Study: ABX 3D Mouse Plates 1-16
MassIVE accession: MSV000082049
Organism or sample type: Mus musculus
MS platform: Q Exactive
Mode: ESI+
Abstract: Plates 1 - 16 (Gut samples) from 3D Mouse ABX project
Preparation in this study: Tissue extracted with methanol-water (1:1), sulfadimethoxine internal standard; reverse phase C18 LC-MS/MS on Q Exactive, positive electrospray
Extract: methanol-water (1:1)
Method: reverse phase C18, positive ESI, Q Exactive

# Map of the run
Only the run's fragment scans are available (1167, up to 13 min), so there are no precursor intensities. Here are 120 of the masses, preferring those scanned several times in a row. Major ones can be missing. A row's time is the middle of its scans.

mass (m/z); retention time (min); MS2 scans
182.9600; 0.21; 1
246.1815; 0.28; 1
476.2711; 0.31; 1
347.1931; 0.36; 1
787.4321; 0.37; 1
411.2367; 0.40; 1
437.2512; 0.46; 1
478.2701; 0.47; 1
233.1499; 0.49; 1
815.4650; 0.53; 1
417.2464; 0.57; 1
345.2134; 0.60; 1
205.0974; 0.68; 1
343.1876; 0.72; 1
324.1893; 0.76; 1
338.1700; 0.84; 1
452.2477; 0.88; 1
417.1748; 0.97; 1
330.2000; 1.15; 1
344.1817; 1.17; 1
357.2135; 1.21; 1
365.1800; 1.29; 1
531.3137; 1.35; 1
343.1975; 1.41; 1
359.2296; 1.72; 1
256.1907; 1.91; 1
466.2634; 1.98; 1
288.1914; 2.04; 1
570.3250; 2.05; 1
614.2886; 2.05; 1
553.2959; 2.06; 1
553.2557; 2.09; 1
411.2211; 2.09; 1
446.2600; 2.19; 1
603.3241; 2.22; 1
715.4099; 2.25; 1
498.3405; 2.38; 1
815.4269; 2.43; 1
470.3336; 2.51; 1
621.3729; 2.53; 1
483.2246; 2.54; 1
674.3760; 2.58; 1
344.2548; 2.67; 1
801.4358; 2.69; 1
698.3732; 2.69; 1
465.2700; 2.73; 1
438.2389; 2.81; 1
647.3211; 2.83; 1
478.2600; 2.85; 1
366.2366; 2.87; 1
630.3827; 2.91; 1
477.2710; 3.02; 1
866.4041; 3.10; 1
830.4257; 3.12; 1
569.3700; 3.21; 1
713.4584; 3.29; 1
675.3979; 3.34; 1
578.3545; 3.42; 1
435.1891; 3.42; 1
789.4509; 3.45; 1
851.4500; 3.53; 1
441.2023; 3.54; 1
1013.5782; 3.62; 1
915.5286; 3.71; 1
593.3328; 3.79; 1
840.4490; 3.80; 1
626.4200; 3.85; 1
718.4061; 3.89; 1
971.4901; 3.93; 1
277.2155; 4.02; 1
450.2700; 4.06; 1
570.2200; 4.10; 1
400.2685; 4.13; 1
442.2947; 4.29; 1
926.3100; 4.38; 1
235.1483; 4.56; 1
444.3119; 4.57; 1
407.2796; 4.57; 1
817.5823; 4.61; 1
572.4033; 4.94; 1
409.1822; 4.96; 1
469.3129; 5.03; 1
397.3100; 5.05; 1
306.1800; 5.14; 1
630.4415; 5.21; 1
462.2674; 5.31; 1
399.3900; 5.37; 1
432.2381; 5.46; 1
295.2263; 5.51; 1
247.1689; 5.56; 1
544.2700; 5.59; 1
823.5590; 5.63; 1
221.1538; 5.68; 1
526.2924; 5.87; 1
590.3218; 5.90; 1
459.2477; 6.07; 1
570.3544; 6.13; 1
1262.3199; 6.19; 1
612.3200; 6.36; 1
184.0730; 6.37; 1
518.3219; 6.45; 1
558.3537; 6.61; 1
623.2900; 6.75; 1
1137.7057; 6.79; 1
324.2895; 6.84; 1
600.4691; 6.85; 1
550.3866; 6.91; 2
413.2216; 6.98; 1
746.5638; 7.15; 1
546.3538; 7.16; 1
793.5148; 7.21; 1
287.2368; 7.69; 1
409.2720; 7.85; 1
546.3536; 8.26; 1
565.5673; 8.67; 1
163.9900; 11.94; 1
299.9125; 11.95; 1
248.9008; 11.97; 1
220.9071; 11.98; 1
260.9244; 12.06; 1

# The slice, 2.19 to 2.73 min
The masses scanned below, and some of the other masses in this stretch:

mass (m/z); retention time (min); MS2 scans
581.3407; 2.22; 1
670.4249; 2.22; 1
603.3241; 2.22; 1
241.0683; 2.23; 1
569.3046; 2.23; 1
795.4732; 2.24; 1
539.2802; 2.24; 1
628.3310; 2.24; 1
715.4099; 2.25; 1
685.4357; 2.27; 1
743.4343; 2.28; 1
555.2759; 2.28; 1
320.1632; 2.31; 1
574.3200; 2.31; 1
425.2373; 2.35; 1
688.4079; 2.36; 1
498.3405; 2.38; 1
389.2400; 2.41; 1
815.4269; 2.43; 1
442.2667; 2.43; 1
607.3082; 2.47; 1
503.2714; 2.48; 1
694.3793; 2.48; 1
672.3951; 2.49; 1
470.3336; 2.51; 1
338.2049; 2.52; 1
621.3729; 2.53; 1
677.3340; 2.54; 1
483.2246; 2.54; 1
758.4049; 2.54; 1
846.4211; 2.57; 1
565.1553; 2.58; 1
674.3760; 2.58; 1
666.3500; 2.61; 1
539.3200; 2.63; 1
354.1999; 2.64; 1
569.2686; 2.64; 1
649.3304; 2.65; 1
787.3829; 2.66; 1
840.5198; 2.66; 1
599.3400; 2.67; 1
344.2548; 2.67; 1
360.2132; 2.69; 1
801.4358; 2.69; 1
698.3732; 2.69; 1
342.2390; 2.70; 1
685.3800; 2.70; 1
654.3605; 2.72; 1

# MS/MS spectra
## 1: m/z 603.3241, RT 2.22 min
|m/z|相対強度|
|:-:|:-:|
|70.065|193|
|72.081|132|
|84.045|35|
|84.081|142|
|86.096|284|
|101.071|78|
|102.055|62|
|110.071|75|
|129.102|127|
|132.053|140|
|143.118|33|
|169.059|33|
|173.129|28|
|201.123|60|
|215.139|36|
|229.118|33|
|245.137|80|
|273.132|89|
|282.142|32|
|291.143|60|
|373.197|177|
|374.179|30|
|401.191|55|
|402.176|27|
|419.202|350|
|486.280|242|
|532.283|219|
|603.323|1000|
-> Likely formula C26H44N8O7 ([M+Na]+, ion C26H44N8NaO7+). Class: Polypeptides. This ion alone may not settle the call.
Peaks:
  70.065: C4H8N+
  72.081: C4H10N+
  84.045: C4H6NO+
  84.081: C5H10N+
  86.096: C5H12N+
  101.071: C4H9N2O+
  102.055: C4H8NO2+
  110.071: C5H8N3+
  129.102: C6H13N2O+
  132.053: C5H7N3Na+
  143.118: C7H15N2O+
  173.129: C8H17N2O2+
  201.123: C9H17N2O3+
  215.139: C10H19N2O3+
  486.280: C22H37N7NaO4+ (loss of C4H7NO3)
  603.323: C26H44N8NaO7+ precursor

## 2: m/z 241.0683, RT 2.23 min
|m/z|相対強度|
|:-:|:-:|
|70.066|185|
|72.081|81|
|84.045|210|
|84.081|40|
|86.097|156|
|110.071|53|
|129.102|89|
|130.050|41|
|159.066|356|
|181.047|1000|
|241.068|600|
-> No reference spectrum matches. Formula: undetermined. Losses from the precursor: C2H4O2 to 181.047. Low-mass fragments fit 110.071 C5H8N3+, 84.045 C4H6NO+, 70.066 C4H8N+.

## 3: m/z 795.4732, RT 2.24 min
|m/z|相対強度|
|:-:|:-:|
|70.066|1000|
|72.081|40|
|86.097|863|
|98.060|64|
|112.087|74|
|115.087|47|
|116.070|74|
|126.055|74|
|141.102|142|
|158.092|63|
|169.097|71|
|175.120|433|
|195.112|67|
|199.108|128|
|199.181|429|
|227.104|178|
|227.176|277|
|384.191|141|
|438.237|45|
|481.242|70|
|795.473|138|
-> Likely formula C18H31N5O5 ([2M+H]+, ion C36H63N10O10+). This ion alone may not settle the call.
Peaks:
  70.066: C4H8N+
  72.081: C4H10N+
  86.097: C5H12N+
  98.060: C5H8NO+
  112.087: C5H10N3+
  115.087: C5H11N2O+
  116.070: C5H10NO2+
  126.055: C6H8NO2+
  141.102: C7H13N2O+
  158.092: C6H12N3O2+
  169.097: C8H13N2O2+
  175.120: C6H15N4O2+
  195.112: C10H15N2O2+
  199.108: C9H15N2O3+
  199.181: C11H23N2O+
  227.176: C12H23N2O2+
  795.473: C36H63N10O10+ precursor

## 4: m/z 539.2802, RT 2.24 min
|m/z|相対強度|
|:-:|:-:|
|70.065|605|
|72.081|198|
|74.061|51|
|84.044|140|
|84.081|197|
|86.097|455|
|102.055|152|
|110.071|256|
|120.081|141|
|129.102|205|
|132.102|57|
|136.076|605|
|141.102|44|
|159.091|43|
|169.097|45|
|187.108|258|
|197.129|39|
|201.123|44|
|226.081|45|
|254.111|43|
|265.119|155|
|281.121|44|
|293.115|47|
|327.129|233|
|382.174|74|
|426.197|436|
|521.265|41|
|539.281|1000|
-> Ion formula probably C24H39N6O8+. This ion alone may not settle the call.
Peaks:
  70.065: C4H8N+
  72.081: C4H10N+
  74.061: C3H8NO+
  84.044: C4H6NO+
  84.081: C5H10N+
  86.097: C5H12N+
  102.055: C4H8NO2+
  110.071: C5H8N3+
  120.081: C8H10N+
  129.102: C6H13N2O+
  132.102: C6H14NO2+
  136.076: C8H10NO+
  141.102: C7H13N2O+
  159.091: C10H11N2+
  169.097: C8H13N2O2+
  187.108: C8H15N2O3+
  197.129: C10H17N2O2+
  201.123: C9H17N2O3+
  254.111: C6H16N5O6+
  281.121: C7H17N6O6+
  327.129: C13H19N4O6+
  426.197: C18H28N5O7+ (loss of C6H11NO)
  539.281: C24H39N6O8+ precursor

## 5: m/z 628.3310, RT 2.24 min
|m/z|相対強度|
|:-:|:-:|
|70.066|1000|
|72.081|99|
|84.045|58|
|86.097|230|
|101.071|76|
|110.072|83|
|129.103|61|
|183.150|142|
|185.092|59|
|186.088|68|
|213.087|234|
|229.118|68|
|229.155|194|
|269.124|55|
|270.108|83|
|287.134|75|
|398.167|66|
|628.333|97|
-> Likely formula C27H45N7O10 ([M+H]+, ion C27H46N7O10+). Class: Polypeptides.
Peaks:
  70.066: C4H8N+
  72.081: C4H10N+
  84.045: C4H6NO+
  86.097: C5H12N+
  101.071: C4H9N2O+
  110.072: C5H8N3+
  129.103: C6H13N2O+
  183.150: C10H19N2O+
  185.092: C8H13N2O3+
  186.088: C7H12N3O3+
  213.087: C9H13N2O4+
  229.118: C10H17N2O4+
  229.155: C11H21N2O3+
  270.108: C11H16N3O5+
  287.134: C10H23O9+
  398.167: C16H24N5O7+
  628.333: C27H46N7O10+ precursor

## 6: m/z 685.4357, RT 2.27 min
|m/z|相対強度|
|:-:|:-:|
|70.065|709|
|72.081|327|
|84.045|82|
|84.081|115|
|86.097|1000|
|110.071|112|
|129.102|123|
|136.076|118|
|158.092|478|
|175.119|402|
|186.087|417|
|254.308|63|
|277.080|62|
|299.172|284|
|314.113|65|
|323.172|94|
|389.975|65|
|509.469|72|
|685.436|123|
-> Likely formula C30H56N10O8 ([M+H]+, ion C30H57N10O8+).
Peaks:
  70.065: C4H8N+
  72.081: C4H10N+
  84.045: C4H6NO+
  84.081: C5H10N+
  86.097: C5H12N+
  110.071: C5H8N3+
  129.102: C6H13N2O+
  136.076: C8H10NO+
  158.092: C6H12N3O2+
  175.119: C6H15N4O2+
  186.087: C7H12N3O3+
  277.080: C9H9N8O3+
  314.113: C16H16N3O4+
  685.436: C30H57N10O8+ precursor

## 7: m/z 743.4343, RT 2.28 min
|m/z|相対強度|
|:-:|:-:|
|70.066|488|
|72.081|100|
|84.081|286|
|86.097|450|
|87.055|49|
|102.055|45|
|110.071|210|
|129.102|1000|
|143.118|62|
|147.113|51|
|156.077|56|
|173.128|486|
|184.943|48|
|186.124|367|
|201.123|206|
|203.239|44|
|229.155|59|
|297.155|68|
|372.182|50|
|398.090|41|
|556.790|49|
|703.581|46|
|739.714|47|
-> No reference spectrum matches. Formula: undetermined. Low-mass fragments fit 156.077 C6H10N3O2+, 129.102 C6H13N2O+, 110.071 C5H8N3+, 86.097 C5H12N+, 84.081 C5H10N+, 72.081 C4H10N+, 70.066 C4H8N+.

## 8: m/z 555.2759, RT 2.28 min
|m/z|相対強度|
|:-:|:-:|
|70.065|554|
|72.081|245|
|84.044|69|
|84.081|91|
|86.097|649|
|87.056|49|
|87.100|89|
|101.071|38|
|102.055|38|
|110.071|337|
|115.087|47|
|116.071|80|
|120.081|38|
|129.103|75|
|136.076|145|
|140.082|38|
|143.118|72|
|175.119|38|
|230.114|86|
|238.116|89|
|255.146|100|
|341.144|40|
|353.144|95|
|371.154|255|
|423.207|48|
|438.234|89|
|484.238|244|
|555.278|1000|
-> Ion formula probably C24H39N6O9+. This ion alone may not settle the call.
Peaks:
  70.065: C4H8N+
  72.081: C4H10N+
  84.044: C4H6NO+
  84.081: C5H10N+
  86.097: C5H12N+
  87.056: C3H7N2O+
  101.071: C4H9N2O+
  102.055: C4H8NO2+
  110.071: C5H8N3+
  115.087: C5H11N2O+
  116.071: C5H10NO2+
  120.081: C8H10N+
  129.103: C6H13N2O+
  136.076: C8H10NO+
  140.082: C6H10N3O+
  143.118: C7H15N2O+
  175.119: C6H15N4O2+
  230.114: C9H16N3O4+
  255.146: C11H19N4O3+
  341.144: C14H21N4O6+
  371.154: C10H23N6O9+ (loss of C14H16)
  423.207: C16H31N4O9+ (loss of C8H8N2)
  438.234: C20H32N5O6+ (loss of C4H7NO3)
  555.278: C24H39N6O9+ precursor

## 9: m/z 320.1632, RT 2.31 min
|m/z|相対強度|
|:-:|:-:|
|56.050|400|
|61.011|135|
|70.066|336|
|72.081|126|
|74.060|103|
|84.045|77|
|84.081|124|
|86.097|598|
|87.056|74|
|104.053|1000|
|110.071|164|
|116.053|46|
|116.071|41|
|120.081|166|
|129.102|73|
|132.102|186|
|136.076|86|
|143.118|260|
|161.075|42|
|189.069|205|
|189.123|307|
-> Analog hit: met-val | CSCCC(N)C(=O)NC(C(=O)O)C(C)C | [M+H]+ | delta +71.0371 | +C3H5NO. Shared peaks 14, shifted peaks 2. Ion C13H26N3O4S+, neutral C13H25N3O4S. The scaffold is a hypothesis.
Peaks:
  56.050: C3H6N+
  61.011: C2H5S+
  70.066: C4H8N+
  72.081: C4H10N+
  74.060: C3H8NO+
  84.045: C4H6NO+
  84.081: C5H10N+
  86.097: C5H12N+
  104.053: C4H10NS+
  110.071: C5H8N3+
  116.071: C5H10NO2+
  120.081: C8H10N+
  129.102: C6H13N2O+ (loss of C7H13NO3S)
  136.076: C8H10NO+
  143.118: C7H15N2O+ (loss of C6H11NO3S)
  189.123: C8H17N2O3+ (loss of C5H9NOS)

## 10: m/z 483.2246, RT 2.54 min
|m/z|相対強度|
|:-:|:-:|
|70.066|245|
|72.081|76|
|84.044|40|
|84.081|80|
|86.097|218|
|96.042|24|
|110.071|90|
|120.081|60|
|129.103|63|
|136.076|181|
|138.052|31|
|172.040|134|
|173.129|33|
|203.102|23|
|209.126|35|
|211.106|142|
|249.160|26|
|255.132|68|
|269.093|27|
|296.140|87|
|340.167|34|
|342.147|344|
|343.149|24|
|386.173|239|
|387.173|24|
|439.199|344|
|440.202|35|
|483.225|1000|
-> Likely formula C20H36N4O6S ([M+Na]+, ion C20H36N4NaO6S+).
Peaks:
  70.066: C4H8N+
  72.081: C4H10N+
  84.044: C4H6NO+
  84.081: C5H10N+
  86.097: C5H12N+
  96.042: C3H7NNaO+
  110.071: C5H8N3+
  120.081: C8H10N+
  129.103: C6H13N2O+
  136.076: C8H10NO+
  138.052: C5H9NNaO2+
  173.129: C8H17N2O2+
  203.102: C8H15N2O4+
  209.126: C9H18N2NaO2+
  211.106: C8H16N2NaO3+
  249.160: C14H21N2O2+
  255.132: C10H20N2NaO4+
  340.167: C14H27N3NaO3S+ (loss of C6H9NO3)
  342.147: C13H25N3NaO4S+ (loss of C7H11NO2)
  483.225: C20H36N4NaO6S+ precursor
Chance of each structure for C20H36N4O6S [M+Na]+:
  CCC(C)C(NC(=O)C(N)C(C)O)C(=O)NC(CCSC)C(=O)N1CCCC1C(=O)O (in silico) 8%
  CSCCC(NC(=O)C(CC(C)C)NC(=O)C(N)C(C)O)C(=O)N1CCCC1C(=O)O (in silico) 3%
  not listed 89%

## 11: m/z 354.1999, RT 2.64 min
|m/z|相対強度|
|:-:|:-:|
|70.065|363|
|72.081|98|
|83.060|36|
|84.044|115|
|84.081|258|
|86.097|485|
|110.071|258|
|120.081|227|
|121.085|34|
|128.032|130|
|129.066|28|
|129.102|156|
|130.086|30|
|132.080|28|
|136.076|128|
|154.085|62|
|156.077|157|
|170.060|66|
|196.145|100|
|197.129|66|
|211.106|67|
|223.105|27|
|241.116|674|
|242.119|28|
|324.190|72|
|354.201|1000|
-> Likely formula C15H29N3O5 ([M+Na]+, ion C15H29N3NaO5+).
Peaks:
  70.065: C4H8N+
  72.081: C4H10N+
  83.060: C4H7N2+
  84.044: C4H6NO+
  84.081: C5H10N+
  86.097: C5H12N+
  110.071: C5H8N3+
  120.081: C8H10N+
  128.032: C3H7NNaO3+
  129.066: C5H9N2O2+
  129.102: C6H13N2O+
  130.086: C6H12NO2+
  132.080: C9H10N+
  136.076: C8H10NO+
  154.085: C6H13NNaO2+
  156.077: C6H10N3O2+ (loss of C9H19NaO3)
  170.060: C11H8NO+
  196.145: C10H18N3O+ (loss of C5H11NaO4)
  197.129: C10H17N2O2+ (loss of C5H12NNaO3)
  211.106: C8H16N2NaO3+ (loss of C7H13NO2)
  223.105: C9H16N2NaO3+ (loss of C6H13NO2)
  241.116: C9H18N2NaO4+ (loss of C6H11NO)
  324.190: C14H27N3NaO4+ (loss of CH2O)
  354.201: C15H29N3NaO5+ precursor

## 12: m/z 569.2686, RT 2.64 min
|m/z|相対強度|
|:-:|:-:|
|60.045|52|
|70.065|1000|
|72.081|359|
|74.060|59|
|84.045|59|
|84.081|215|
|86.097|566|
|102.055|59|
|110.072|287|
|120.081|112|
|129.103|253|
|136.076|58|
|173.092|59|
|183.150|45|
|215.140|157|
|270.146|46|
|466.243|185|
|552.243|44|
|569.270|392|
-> Likely formula C26H38N6O7 ([M+Na]+, ion C26H38N6NaO7+). This ion alone may not settle the call.
Peaks:
  60.045: C2H6NO+
  70.065: C4H8N+
  72.081: C4H10N+
  74.060: C3H8NO+
  84.045: C4H6NO+
  84.081: C5H10N+
  86.097: C5H12N+
  102.055: C4H8NO2+
  110.072: C5H8N3+
  120.081: C8H10N+
  129.103: C6H13N2O+
  136.076: C8H10NO+
  173.092: C7H13N2O3+
  183.150: C10H19N2O+
  215.140: C10H19N2O3+
  552.243: C26H35N5NaO7+ (loss of NH3)
  569.270: C26H38N6NaO7+ precursor

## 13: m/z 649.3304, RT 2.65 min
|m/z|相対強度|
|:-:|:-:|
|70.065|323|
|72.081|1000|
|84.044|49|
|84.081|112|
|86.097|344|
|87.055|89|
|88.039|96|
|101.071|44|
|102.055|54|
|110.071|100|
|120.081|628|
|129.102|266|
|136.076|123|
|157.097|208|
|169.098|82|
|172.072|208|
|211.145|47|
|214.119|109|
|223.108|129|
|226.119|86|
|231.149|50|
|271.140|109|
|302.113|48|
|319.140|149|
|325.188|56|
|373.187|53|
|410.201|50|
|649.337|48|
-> Likely formula C29H44N8O9 ([M+H]+, ion C29H45N8O9+).
Peaks:
  70.065: C4H8N+
  72.081: C4H10N+
  84.044: C4H6NO+
  84.081: C5H10N+
  86.097: C5H12N+
  87.055: C3H7N2O+
  88.039: C3H6NO2+
  101.071: C4H9N2O+
  102.055: C4H8NO2+
  110.071: C5H8N3+
  120.081: C8H10N+
  129.102: C6H13N2O+
  136.076: C8H10NO+
  157.097: C7H13N2O2+
  169.098: C8H13N2O2+
  172.072: C6H10N3O3+
  211.145: C11H19N2O2+
  214.119: C9H16N3O3+
  223.108: C11H15N2O3+
  226.119: C10H16N3O3+
  231.149: C14H19N2O+
  302.113: C15H16N3O4+
  410.201: C13H28N7O8+
  649.337: C29H45N8O9+ precursor

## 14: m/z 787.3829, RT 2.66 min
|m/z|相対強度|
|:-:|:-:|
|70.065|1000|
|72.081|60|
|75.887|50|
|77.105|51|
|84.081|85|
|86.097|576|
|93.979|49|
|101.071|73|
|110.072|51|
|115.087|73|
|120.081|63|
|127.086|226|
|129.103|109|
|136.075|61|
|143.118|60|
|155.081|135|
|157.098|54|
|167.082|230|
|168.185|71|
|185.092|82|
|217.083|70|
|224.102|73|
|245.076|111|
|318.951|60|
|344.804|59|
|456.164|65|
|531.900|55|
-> Likely formula C33H54N8O14 ([M+H]+, ion C33H55N8O14+).
Peaks:
  70.065: C4H8N+
  72.081: C4H10N+
  84.081: C5H10N+
  86.097: C5H12N+
  101.071: C4H9N2O+
  110.072: C5H8N3+
  115.087: C5H11N2O+
  120.081: C8H10N+
  127.086: C6H11N2O+
  129.103: C6H13N2O+
  136.075: C8H10NO+
  143.118: C7H15N2O+
  155.081: C7H11N2O2+
  157.098: C7H13N2O2+
  167.082: C8H11N2O2+
  185.092: C8H13N2O3+
  245.076: C9H13N2O6+

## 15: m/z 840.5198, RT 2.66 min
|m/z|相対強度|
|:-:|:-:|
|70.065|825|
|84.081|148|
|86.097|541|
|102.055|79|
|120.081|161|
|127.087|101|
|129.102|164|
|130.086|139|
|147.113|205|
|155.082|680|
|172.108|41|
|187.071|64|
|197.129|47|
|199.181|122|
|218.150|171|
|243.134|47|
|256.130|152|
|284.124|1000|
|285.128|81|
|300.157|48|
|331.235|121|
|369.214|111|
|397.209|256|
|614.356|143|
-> Likely formula C39H69N9O11 ([M+H]+, ion C39H70N9O11+).
Peaks:
  70.065: C4H8N+
  84.081: C5H10N+
  86.097: C5H12N+
  102.055: C4H8NO2+
  120.081: C8H10N+
  127.087: C6H11N2O+
  129.102: C6H13N2O+
  130.086: C6H12NO2+
  147.113: C6H15N2O2+
  155.082: C7H11N2O2+
  172.108: C7H14N3O2+
  187.071: C7H11N2O4+
  197.129: C10H17N2O2+
  199.181: C11H23N2O+
  218.150: C9H20N3O3+
  243.134: C11H19N2O4+
  284.124: C12H18N3O5+
  614.356: C31H52NO11+

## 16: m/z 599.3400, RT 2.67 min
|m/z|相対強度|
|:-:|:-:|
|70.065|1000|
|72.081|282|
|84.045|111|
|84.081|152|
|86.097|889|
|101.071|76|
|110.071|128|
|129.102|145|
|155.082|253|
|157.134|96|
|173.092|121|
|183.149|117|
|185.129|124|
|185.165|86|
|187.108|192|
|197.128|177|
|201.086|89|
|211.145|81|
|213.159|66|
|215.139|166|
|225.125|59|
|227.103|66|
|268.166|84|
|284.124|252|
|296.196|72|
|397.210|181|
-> Ion formula probably C27H47N6O9+.
Peaks:
  70.065: C4H8N+
  72.081: C4H10N+
  84.045: C4H6NO+
  84.081: C5H10N+
  86.097: C5H12N+
  101.071: C4H9N2O+
  110.071: C5H8N3+
  129.102: C6H13N2O+
  155.082: C7H11N2O2+
  157.134: C8H17N2O+
  173.092: C7H13N2O3+
  183.149: C10H19N2O+
  185.129: C9H17N2O2+
  185.165: C10H21N2O+
  187.108: C8H15N2O3+
  197.128: C10H17N2O2+
  201.086: C8H13N2O4+
  211.145: C11H19N2O2+
  213.159: C11H21N2O2+
  215.139: C10H19N2O3+
  225.125: C11H17N2O3+
  227.103: C10H15N2O4+
  268.166: C13H22N3O3+
  284.124: C12H18N3O5+
  296.196: C15H26N3O3+
  397.210: C18H29N4O6+

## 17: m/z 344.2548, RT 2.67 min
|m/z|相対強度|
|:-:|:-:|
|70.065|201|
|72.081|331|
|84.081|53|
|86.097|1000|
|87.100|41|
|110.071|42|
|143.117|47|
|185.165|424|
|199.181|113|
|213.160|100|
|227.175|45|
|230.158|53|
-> Likely formula C17H33N3O4 ([M+H]+, ion C17H34N3O4+).
Peaks:
  70.065: C4H8N+
  72.081: C4H10N+
  84.081: C5H10N+
  86.097: C5H12N+
  110.071: C5H8N3+
  143.117: C7H15N2O+
  185.165: C10H21N2O+ (loss of C7H13NO3)
  199.181: C11H23N2O+ (loss of C6H11NO3)
  213.160: C11H21N2O2+ (loss of C6H13NO2)
  227.175: C12H23N2O2+ (loss of C5H11NO2)
Chance of each structure for C17H33N3O4 [M+H]+:
  Val-Ile-Ile, CCC(C)C(NC(=O)C(NC(=O)C(N)C(C)C)C(C)CC)C(=O)O 6%
  Val-Ile-Leu, CCC(C)C(NC(=O)C(N)C(C)C)C(=O)NC(CC(C)C)C(=O)O 4%
  Val-Leu-Ile, CCC(C)C(NC(=O)C(CC(C)C)NC(=O)C(N)C(C)C)C(=O)O 3%
  not listed 87%

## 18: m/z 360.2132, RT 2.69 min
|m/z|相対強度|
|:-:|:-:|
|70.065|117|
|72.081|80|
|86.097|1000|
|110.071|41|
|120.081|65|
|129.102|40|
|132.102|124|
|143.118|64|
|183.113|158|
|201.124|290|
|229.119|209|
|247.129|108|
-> Likely formula C16H29N3O6 ([M+H]+, ion C16H30N3O6+).
Peaks:
  70.065: C4H8N+
  72.081: C4H10N+
  86.097: C5H12N+
  110.071: C5H8N3+
  120.081: C8H10N+
  129.102: C6H13N2O+
  132.102: C6H14NO2+
  143.118: C7H15N2O+
  183.113: C9H15N2O2+ (loss of C7H15NO4)
  201.124: C9H17N2O3+ (loss of C7H13NO3)
  229.119: C10H17N2O4+ (loss of C6H13NO2)
  247.129: C10H19N2O5+ (loss of C6H11NO)
Chance of each structure for C16H29N3O6 [M+H]+:
  Ile-Asp-Ile, CCC(C)C(N)C(=O)NC(CC(=O)O)C(=O)NC(C(=O)O)C(C)CC 13%
  Leu-Asp-Ile, CCC(C)C(NC(=O)C(CC(=O)O)NC(=O)C(N)CC(C)C)C(=O)O 8%
  Ile-Asp-Leu, CCC(C)C(N)C(=O)NC(CC(=O)O)C(=O)NC(CC(C)C)C(=O)O 6%
  Leu-Asp-Leu, CC(C)CC(N)C(=O)NC(CC(=O)O)C(=O)NC(CC(C)C)C(=O)O 6%
  not listed 67%

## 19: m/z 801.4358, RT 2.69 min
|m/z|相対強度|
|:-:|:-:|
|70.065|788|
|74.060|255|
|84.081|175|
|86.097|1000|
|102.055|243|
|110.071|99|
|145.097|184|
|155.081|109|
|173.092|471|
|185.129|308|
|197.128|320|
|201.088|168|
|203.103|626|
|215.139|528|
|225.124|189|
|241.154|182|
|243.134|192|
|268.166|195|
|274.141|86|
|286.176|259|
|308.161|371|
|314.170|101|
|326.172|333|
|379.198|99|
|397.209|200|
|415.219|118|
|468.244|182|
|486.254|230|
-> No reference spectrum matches. Formula: undetermined. Low-mass fragments fit 173.092 C7H13N2O3+, 145.097 C6H13N2O2+, 110.071 C5H8N3+, 102.055 C4H8NO2+, 86.097 C5H12N+, 84.081 C5H10N+, 74.060 C3H8NO+, 70.065 C4H8N+.

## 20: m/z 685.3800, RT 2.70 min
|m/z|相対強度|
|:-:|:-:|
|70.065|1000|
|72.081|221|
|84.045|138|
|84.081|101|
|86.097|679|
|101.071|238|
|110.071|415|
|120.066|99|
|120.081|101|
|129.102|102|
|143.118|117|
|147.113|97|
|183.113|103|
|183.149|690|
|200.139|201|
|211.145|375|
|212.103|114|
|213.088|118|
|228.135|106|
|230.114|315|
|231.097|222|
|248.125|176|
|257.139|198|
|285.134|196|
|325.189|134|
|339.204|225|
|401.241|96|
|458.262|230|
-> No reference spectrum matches. Formula: undetermined. Low-mass fragments fit 147.113 C6H15N2O2+, 143.118 C7H15N2O+, 120.081 C8H10N+, 120.066 C4H10NO3+, 110.071 C5H8N3+, 101.071 C4H9N2O+, 86.097 C5H12N+, 84.081 C5H10N+, 84.045 C4H6NO+, 72.081 C4H10N+, 70.065 C4H8N+.

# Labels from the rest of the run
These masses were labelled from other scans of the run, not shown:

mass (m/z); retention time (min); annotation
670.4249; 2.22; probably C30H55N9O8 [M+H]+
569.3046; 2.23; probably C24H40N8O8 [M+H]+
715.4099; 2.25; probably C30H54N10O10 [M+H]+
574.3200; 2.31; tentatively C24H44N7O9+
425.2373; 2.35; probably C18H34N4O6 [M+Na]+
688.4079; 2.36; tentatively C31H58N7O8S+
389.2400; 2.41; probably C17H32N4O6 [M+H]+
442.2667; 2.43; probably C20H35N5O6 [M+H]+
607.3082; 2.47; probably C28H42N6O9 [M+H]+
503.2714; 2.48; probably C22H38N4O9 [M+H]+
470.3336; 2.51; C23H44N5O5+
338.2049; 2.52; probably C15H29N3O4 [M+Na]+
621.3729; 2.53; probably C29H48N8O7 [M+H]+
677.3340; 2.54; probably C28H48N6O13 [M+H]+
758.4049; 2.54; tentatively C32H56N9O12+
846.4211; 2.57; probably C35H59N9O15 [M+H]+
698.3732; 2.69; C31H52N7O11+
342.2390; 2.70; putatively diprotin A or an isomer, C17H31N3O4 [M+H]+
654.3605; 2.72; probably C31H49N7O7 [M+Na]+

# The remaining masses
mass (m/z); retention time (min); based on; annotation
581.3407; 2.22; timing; probably [M+H]+ of the molecule that gives 603.3241 (C26H44N8O7)
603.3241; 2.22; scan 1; probably C26H44N8O7 [M+Na]+
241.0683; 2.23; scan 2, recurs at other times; unlabelled (perhaps background, or a peak's tail)
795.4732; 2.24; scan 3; probably C18H31N5O5 [2M+H]+
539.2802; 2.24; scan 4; tentatively C24H39N6O8+
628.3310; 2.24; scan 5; probably C27H45N7O10 [M+H]+
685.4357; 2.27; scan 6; probably C30H56N10O8 [M+H]+
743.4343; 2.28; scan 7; unlabelled
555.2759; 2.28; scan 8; tentatively C24H39N6O9+
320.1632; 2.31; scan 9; probably C13H25N3O4S [M+H]+
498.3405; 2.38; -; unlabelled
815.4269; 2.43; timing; probably [2M+K]+ of the molecule that gives 389.2400 (C17H32N4O6)
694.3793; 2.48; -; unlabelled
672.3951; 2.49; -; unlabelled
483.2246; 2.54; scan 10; probably C20H36N4O6S [M+Na]+
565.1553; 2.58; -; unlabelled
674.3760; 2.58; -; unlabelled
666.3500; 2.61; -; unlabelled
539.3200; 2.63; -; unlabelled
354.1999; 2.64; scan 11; probably C15H29N3O5 [M+Na]+
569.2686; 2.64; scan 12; probably C26H38N6O7 [M+Na]+
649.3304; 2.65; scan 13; probably C29H44N8O9 [M+H]+
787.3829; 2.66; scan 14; probably C33H54N8O14 [M+H]+
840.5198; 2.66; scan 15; probably C39H69N9O11 [M+H]+
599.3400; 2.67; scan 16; tentatively C27H47N6O9+
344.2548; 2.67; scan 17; probably C17H33N3O4 [M+H]+
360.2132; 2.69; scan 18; probably C16H29N3O6 [M+H]+
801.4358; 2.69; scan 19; unlabelled
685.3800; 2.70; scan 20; unlabelled

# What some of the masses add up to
- At 2.22 min, 2 masses probably come from one molecule, C26H44N8O7: 603.3241 [M+Na]+ and 581.3407 [M+H]+.
- At 2.41 min, 2 masses probably come from one molecule, C17H32N4O6: 389.2400 [M+H]+ and 815.4269 [2M+K]+.